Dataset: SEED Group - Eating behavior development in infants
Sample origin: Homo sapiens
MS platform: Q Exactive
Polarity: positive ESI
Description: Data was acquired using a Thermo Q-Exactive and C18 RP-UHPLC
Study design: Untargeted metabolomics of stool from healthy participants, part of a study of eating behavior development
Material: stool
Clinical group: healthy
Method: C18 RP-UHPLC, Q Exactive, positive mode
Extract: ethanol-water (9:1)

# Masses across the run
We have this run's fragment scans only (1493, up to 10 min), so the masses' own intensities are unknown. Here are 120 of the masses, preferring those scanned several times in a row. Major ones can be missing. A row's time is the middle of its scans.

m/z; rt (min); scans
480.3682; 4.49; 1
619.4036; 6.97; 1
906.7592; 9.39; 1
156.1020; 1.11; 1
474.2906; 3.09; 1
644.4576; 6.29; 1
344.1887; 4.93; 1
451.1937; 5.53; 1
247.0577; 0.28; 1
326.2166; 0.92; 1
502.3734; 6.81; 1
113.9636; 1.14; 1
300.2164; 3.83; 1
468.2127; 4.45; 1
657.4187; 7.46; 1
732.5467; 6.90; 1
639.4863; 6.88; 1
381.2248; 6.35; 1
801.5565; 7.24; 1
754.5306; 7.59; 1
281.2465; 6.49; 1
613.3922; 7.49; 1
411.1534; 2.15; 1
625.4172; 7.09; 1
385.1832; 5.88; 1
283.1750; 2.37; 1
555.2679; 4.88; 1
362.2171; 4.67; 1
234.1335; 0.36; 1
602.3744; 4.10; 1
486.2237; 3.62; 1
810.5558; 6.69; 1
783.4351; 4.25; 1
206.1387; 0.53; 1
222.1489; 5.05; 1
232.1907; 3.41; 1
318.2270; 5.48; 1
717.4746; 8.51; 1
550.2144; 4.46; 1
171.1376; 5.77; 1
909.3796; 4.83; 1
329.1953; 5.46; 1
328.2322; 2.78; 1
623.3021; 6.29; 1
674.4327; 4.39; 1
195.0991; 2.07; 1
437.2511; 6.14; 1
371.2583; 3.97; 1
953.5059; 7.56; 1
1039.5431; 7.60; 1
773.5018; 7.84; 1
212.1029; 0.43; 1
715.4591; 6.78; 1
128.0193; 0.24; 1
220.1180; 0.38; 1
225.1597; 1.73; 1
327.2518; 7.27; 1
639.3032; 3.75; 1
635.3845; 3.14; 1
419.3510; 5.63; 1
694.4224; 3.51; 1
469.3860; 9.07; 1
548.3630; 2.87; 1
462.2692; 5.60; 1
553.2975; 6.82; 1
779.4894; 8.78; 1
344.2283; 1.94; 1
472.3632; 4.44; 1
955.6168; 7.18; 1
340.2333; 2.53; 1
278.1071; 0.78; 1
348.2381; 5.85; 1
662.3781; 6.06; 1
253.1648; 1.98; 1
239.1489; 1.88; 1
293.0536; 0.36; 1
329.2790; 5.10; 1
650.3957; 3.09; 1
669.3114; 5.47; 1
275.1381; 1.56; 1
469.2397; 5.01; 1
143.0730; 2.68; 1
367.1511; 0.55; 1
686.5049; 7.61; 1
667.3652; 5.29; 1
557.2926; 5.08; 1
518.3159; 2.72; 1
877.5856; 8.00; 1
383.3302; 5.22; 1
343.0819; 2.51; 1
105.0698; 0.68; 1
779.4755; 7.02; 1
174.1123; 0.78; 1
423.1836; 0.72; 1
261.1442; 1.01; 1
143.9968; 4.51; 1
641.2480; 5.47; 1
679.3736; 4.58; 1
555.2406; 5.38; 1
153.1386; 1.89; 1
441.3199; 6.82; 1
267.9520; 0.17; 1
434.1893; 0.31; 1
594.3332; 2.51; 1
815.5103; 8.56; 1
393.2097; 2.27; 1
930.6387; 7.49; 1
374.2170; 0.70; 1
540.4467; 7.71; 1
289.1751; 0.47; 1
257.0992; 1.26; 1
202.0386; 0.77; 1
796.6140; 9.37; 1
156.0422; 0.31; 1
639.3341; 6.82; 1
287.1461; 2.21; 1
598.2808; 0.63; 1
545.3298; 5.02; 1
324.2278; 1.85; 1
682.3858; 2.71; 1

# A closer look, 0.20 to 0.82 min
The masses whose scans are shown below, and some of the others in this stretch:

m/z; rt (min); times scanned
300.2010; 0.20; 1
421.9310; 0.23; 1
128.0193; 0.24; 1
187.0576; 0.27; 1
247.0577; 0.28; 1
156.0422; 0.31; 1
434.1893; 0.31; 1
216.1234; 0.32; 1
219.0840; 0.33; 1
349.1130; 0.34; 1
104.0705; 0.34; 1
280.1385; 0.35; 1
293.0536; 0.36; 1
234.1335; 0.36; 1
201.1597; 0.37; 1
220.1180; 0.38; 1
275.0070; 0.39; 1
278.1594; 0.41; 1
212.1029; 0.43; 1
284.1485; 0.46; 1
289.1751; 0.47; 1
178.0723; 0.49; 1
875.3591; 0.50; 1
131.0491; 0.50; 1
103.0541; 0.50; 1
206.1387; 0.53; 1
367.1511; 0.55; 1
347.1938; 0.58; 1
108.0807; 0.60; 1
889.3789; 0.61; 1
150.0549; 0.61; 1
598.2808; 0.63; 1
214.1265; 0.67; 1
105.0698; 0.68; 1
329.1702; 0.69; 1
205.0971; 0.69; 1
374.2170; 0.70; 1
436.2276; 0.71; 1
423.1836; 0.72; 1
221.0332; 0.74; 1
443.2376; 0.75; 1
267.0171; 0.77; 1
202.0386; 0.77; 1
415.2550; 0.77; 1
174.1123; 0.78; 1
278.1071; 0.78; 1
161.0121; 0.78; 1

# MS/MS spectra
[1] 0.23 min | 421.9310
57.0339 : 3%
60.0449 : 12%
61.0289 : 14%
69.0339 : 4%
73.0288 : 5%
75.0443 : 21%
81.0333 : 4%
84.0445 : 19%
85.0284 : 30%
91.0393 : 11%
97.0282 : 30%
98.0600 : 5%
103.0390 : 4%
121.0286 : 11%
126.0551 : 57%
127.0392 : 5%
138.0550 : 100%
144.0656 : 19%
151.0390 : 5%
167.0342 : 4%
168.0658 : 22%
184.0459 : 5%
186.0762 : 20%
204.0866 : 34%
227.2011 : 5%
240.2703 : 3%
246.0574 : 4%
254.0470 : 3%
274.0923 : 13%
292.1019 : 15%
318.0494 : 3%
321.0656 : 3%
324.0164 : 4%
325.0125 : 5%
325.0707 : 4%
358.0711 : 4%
Low-mass fragments fit 168.0658 C8H10NO3+, 138.0550 C7H8NO2+, 126.0551 C6H8NO2+, 97.0282 C5H5O2+, 85.0284 C4H5O2+.

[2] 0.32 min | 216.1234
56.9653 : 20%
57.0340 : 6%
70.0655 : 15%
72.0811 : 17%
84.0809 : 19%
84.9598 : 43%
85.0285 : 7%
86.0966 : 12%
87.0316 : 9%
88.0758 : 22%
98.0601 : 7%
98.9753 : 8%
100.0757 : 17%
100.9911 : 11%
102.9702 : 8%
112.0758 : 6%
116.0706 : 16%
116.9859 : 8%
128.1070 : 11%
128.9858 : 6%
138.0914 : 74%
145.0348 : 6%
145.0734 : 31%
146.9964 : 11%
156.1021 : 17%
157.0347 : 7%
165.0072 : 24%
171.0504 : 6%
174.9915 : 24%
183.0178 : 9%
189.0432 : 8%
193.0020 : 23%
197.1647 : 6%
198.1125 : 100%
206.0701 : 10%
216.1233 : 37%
Losses from the precursor: H2O to 198.1125, C2H4O2 to 156.1021, C5H8O4 to 84.0809, C6H10O4 to 70.0655. Fragment formulas: 198.1125 C10H16NO3+, 156.1021 C8H14NO2+, 138.0914 C8H12NO+, 100.0757 C5H10NO+, 88.0758 C4H10NO+, 84.0809 C5H10N+. C10H18NO4+; most likely C10H17NO4 as [M+H]+. No structure assigned. Confidence 0.83.

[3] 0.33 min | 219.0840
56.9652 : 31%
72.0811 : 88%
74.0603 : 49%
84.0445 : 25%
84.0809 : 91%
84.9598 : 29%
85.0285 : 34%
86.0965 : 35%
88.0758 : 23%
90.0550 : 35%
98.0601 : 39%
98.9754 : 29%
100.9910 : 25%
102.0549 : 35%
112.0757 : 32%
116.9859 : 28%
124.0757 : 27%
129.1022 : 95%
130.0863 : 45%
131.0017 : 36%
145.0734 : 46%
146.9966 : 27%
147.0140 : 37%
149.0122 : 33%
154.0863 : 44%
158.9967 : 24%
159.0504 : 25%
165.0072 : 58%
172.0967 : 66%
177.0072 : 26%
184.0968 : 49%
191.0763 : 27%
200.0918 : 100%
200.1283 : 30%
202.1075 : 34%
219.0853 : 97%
Low-mass fragments fit 154.0863 C8H12NO2+, 98.0601 C5H8NO+, 84.0809 C5H10N+, 74.0603 C3H8NO+, 72.0811 C4H10N+.

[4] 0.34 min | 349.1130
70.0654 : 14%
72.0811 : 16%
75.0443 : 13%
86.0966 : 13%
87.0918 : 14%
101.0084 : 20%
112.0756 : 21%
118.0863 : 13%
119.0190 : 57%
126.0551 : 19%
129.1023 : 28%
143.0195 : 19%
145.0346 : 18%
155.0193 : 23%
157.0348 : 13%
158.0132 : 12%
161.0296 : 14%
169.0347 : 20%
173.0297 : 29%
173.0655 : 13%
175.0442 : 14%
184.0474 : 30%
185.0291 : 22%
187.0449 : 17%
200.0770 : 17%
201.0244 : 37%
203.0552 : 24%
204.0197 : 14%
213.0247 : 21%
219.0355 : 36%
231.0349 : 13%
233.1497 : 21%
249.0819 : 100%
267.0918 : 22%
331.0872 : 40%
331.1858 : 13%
Losses from the precursor: C6H10O4 to 203.0552. Low-mass fragments fit 129.1023 C6H13N2O+, 126.0551 C6H8NO2+, 112.0756 C6H10NO+, 87.0918 C4H11N2+, 72.0811 C4H10N+.

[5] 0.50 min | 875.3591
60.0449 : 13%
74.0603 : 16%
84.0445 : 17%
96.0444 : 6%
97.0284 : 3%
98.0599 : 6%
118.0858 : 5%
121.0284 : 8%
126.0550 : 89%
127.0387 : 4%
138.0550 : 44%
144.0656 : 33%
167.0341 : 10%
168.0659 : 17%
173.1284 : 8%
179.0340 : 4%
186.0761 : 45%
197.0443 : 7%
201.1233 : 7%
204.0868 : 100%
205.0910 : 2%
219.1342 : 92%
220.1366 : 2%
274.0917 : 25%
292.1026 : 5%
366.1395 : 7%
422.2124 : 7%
Tentative composition C34H59N4O22+. Confidence 0.68.

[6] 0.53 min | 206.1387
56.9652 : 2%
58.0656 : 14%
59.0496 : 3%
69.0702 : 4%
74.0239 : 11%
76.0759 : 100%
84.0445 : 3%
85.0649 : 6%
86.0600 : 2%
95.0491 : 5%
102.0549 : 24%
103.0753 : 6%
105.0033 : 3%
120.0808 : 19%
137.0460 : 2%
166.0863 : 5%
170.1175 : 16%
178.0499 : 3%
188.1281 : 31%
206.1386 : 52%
Losses: H2O (water) to 188.1281, H4O2 (two waters) to 170.1175. Level 2: Dexpanthenol | C9H19NO4 | [M+H]+ | CC(C)(CO)C(O)C(=O)NCCCO. Belongs to Lipids and lipid-like molecules > Fatty Acyls.

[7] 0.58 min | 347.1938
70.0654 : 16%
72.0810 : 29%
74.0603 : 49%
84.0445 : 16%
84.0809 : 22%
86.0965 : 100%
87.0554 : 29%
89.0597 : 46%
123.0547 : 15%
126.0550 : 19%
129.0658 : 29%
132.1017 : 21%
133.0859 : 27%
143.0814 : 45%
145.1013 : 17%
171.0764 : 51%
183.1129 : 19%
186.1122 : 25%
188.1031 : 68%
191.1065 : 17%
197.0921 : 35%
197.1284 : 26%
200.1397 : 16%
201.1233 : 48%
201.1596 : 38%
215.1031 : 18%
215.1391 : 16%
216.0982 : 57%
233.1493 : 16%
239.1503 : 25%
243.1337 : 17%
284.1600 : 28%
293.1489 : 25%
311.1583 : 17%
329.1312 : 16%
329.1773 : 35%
Assigned product ions: 216.0982 C8H14N3O4+, 188.1031 C7H14N3O3+, 171.0764 C7H11N2O3+, 86.0965 C5H12N+. C14H27N4O6+; most likely C14H26N4O6 as [M+H]+. No structure assigned. Confidence 0.92.
Ranked candidates for C14H26N4O6 [M+H]+:
- Asn-Thr-Leu, CC(C)CC(NC(=O)C(NC(=O)C(N)CC(N)=O)C(C)O)C(=O)O (0.12)
- Asn-Thr-Ile, CCC(C)C(NC(=O)C(NC(=O)C(N)CC(N)=O)C(C)O)C(=O)O (0.06)
- not listed (0.82)

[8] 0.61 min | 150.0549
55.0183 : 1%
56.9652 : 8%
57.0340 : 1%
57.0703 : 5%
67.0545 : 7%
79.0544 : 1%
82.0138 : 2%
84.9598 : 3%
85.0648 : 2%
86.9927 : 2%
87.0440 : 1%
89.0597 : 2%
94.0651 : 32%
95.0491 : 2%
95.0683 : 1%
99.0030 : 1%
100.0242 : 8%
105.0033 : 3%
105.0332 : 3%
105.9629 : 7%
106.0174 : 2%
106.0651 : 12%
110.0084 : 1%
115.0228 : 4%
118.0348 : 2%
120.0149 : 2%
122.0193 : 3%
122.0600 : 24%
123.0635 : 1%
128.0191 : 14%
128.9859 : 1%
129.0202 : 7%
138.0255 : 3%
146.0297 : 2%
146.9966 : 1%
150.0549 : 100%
Peaks explained: 122.0600 C7H8NO+, 106.0651 C7H8N+, 94.0651 C6H8N+. Ion formula C8H8NO2+; adduct and structure open. Confidence 1.00.

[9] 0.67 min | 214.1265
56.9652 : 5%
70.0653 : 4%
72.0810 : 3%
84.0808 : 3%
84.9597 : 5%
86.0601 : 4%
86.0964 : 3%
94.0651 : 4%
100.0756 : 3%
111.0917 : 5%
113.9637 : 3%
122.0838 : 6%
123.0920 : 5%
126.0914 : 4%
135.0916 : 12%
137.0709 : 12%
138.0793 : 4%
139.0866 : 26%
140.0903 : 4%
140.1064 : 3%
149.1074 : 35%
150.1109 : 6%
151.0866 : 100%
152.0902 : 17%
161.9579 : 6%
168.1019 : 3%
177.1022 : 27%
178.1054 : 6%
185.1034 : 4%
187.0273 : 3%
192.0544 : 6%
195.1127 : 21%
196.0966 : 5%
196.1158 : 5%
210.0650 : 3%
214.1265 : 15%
C10H17N2O3+; most likely C10H16N2O3 as [M+H]+. No structure assigned. The selected precursor is its M+1 isotope peak. Confidence 0.92.

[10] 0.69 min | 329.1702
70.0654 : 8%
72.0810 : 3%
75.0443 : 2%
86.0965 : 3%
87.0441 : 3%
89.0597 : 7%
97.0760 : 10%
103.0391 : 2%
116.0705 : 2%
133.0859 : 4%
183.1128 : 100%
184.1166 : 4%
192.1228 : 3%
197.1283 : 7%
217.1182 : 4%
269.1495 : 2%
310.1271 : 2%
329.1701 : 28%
C15H25N2O6+; most likely C15H24N2O6 as [M+H]+. No structure assigned. Confidence 0.83.

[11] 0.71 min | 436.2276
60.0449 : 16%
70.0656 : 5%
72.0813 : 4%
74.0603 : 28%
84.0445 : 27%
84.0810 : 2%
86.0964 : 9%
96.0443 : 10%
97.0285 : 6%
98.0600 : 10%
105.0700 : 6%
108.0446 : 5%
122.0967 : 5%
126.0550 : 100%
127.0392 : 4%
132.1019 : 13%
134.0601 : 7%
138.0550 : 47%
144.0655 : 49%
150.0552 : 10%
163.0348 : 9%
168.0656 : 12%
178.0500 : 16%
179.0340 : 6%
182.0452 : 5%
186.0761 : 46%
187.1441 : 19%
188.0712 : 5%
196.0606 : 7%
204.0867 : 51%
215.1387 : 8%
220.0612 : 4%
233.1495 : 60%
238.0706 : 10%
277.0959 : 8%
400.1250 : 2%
C18H34N3O9+; most likely C18H33N3O9 as [M+H]+. No structure assigned. Confidence 0.98. Class: Organooxygen compounds.
Ranked candidates for C18H33N3O9 [M+H]+:
- CC(=O)NC1C(OC(C)C(N)C(=O)NC(CC(C)C)C(=O)O)OC(CO)C(O)C1O (in silico) (0.10)
- CCC(C)C(NC(=O)C(N)C(C)OC1OC(CO)C(O)C(O)C1NC(C)=O)C(=O)O (in silico) (0.06)
- not listed (0.84)

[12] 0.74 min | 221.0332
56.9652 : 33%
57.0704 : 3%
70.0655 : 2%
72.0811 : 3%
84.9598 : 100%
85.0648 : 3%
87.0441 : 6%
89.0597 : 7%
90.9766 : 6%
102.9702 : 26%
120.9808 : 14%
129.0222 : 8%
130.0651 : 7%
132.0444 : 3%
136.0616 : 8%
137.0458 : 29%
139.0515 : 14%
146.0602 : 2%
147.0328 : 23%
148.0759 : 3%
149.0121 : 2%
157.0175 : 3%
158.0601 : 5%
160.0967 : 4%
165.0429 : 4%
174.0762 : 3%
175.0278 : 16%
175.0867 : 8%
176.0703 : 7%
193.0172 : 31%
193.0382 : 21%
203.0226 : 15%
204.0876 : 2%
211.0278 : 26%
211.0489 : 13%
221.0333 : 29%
Probably not a sample metabolite as such: calcium adduct ion, CaC7H12NO3Na+. Confidence 0.54.

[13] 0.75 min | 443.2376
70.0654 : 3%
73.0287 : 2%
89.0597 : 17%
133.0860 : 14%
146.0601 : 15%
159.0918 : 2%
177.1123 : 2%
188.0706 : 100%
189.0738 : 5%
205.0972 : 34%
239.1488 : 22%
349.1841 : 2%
Low-mass fragments fit 89.0597 C4H9O2+. Ranked ion formulas (unconfirmed): C21H35N2O8+, score 0.36.

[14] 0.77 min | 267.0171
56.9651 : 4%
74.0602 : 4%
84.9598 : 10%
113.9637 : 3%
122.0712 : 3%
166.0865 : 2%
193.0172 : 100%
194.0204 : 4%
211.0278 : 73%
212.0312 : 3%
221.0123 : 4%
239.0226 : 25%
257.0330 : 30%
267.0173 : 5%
Likely metal adduct ion. Confidence 0.89.

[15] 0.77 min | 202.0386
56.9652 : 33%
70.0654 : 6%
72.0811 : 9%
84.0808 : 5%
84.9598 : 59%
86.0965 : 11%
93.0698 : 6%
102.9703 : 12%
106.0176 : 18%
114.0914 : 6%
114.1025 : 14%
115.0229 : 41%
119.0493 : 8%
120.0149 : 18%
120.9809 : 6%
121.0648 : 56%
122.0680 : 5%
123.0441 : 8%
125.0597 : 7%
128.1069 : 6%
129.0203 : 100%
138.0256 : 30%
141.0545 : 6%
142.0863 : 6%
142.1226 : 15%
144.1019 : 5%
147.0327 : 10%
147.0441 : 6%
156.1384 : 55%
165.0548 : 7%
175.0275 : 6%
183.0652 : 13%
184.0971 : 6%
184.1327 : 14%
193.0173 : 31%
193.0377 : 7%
Low-mass fragments fit 141.0545 C7H9O3+, 125.0597 C7H9O2+, 123.0441 C7H7O2+, 70.0654 C4H8N+.

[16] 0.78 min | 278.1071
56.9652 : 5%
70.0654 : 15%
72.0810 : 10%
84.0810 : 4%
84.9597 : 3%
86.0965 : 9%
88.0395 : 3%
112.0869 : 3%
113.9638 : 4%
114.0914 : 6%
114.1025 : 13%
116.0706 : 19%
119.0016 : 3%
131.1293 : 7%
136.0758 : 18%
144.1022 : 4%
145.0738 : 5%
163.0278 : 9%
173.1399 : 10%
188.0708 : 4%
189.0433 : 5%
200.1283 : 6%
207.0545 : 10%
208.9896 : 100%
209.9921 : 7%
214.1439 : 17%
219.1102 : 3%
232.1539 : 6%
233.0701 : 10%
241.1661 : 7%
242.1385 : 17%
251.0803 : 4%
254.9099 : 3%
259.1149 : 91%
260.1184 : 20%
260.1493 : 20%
Low-mass fragments fit 136.0758 C8H10NO+, 116.0706 C5H10NO2+, 114.1025 C5H12N3+, 72.0810 C4H10N+, 70.0654 C4H8N+.

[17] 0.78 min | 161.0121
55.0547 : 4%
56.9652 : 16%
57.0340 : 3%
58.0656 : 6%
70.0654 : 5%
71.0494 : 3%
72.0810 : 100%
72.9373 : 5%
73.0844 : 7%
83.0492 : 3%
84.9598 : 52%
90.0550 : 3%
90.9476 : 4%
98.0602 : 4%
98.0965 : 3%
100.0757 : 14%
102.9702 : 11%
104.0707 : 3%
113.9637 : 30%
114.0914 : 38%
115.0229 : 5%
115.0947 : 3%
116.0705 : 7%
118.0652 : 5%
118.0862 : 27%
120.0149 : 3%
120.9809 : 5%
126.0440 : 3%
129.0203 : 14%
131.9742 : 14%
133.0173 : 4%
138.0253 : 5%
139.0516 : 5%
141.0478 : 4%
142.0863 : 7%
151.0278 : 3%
Probably not a sample metabolite as such: calcium adduct ion, CaC4H9O4+. This scan alone may not settle the call. Confidence 0.71.

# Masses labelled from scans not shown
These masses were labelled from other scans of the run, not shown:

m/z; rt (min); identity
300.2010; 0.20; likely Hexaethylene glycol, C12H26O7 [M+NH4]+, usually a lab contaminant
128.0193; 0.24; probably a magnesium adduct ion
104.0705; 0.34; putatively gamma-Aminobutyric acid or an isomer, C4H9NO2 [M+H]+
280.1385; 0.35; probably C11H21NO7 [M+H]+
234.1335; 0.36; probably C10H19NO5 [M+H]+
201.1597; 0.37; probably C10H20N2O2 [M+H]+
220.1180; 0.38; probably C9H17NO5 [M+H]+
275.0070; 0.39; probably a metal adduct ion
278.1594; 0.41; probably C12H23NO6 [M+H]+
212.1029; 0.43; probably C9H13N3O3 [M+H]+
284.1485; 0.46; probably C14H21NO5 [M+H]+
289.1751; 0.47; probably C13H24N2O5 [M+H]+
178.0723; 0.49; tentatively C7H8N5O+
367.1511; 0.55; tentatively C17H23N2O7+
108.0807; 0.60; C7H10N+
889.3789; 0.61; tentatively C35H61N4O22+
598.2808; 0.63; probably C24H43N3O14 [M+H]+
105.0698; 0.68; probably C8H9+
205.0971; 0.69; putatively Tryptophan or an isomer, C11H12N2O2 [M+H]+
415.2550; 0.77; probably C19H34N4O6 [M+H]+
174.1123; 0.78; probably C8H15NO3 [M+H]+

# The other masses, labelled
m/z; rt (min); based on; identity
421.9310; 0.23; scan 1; not assigned
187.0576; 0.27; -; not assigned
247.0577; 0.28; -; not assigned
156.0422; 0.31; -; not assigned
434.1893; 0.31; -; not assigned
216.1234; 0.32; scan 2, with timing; probably [M+H-H2O]+ of the molecule that gives 234.1335 (C10H19NO5)
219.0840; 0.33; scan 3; not assigned
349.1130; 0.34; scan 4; not assigned
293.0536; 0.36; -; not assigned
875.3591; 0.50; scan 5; tentatively C34H59N4O22+
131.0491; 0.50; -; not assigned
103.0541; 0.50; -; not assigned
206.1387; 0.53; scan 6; putatively Dexpanthenol, C9H19NO4 [M+H]+
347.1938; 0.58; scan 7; probably C14H26N4O6 [M+H]+
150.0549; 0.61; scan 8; C8H8NO2+
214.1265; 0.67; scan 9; perhaps an isotope peak of C10H17N2O3+
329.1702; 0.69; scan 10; probably C15H24N2O6 [M+H]+
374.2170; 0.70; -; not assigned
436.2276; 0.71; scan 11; probably C18H33N3O9 [M+H]+
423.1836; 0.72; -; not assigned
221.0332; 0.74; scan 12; probably a calcium adduct ion
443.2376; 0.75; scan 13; not assigned
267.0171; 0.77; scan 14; probably a metal adduct ion
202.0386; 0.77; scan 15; not assigned
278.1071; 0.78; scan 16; not assigned
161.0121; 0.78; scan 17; probably a calcium adduct ion

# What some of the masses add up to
- At 0.36 min, 2 masses probably come from one molecule, C10H19NO5: 234.1335 [M+H]+ and 216.1234 [M+H-H2O]+.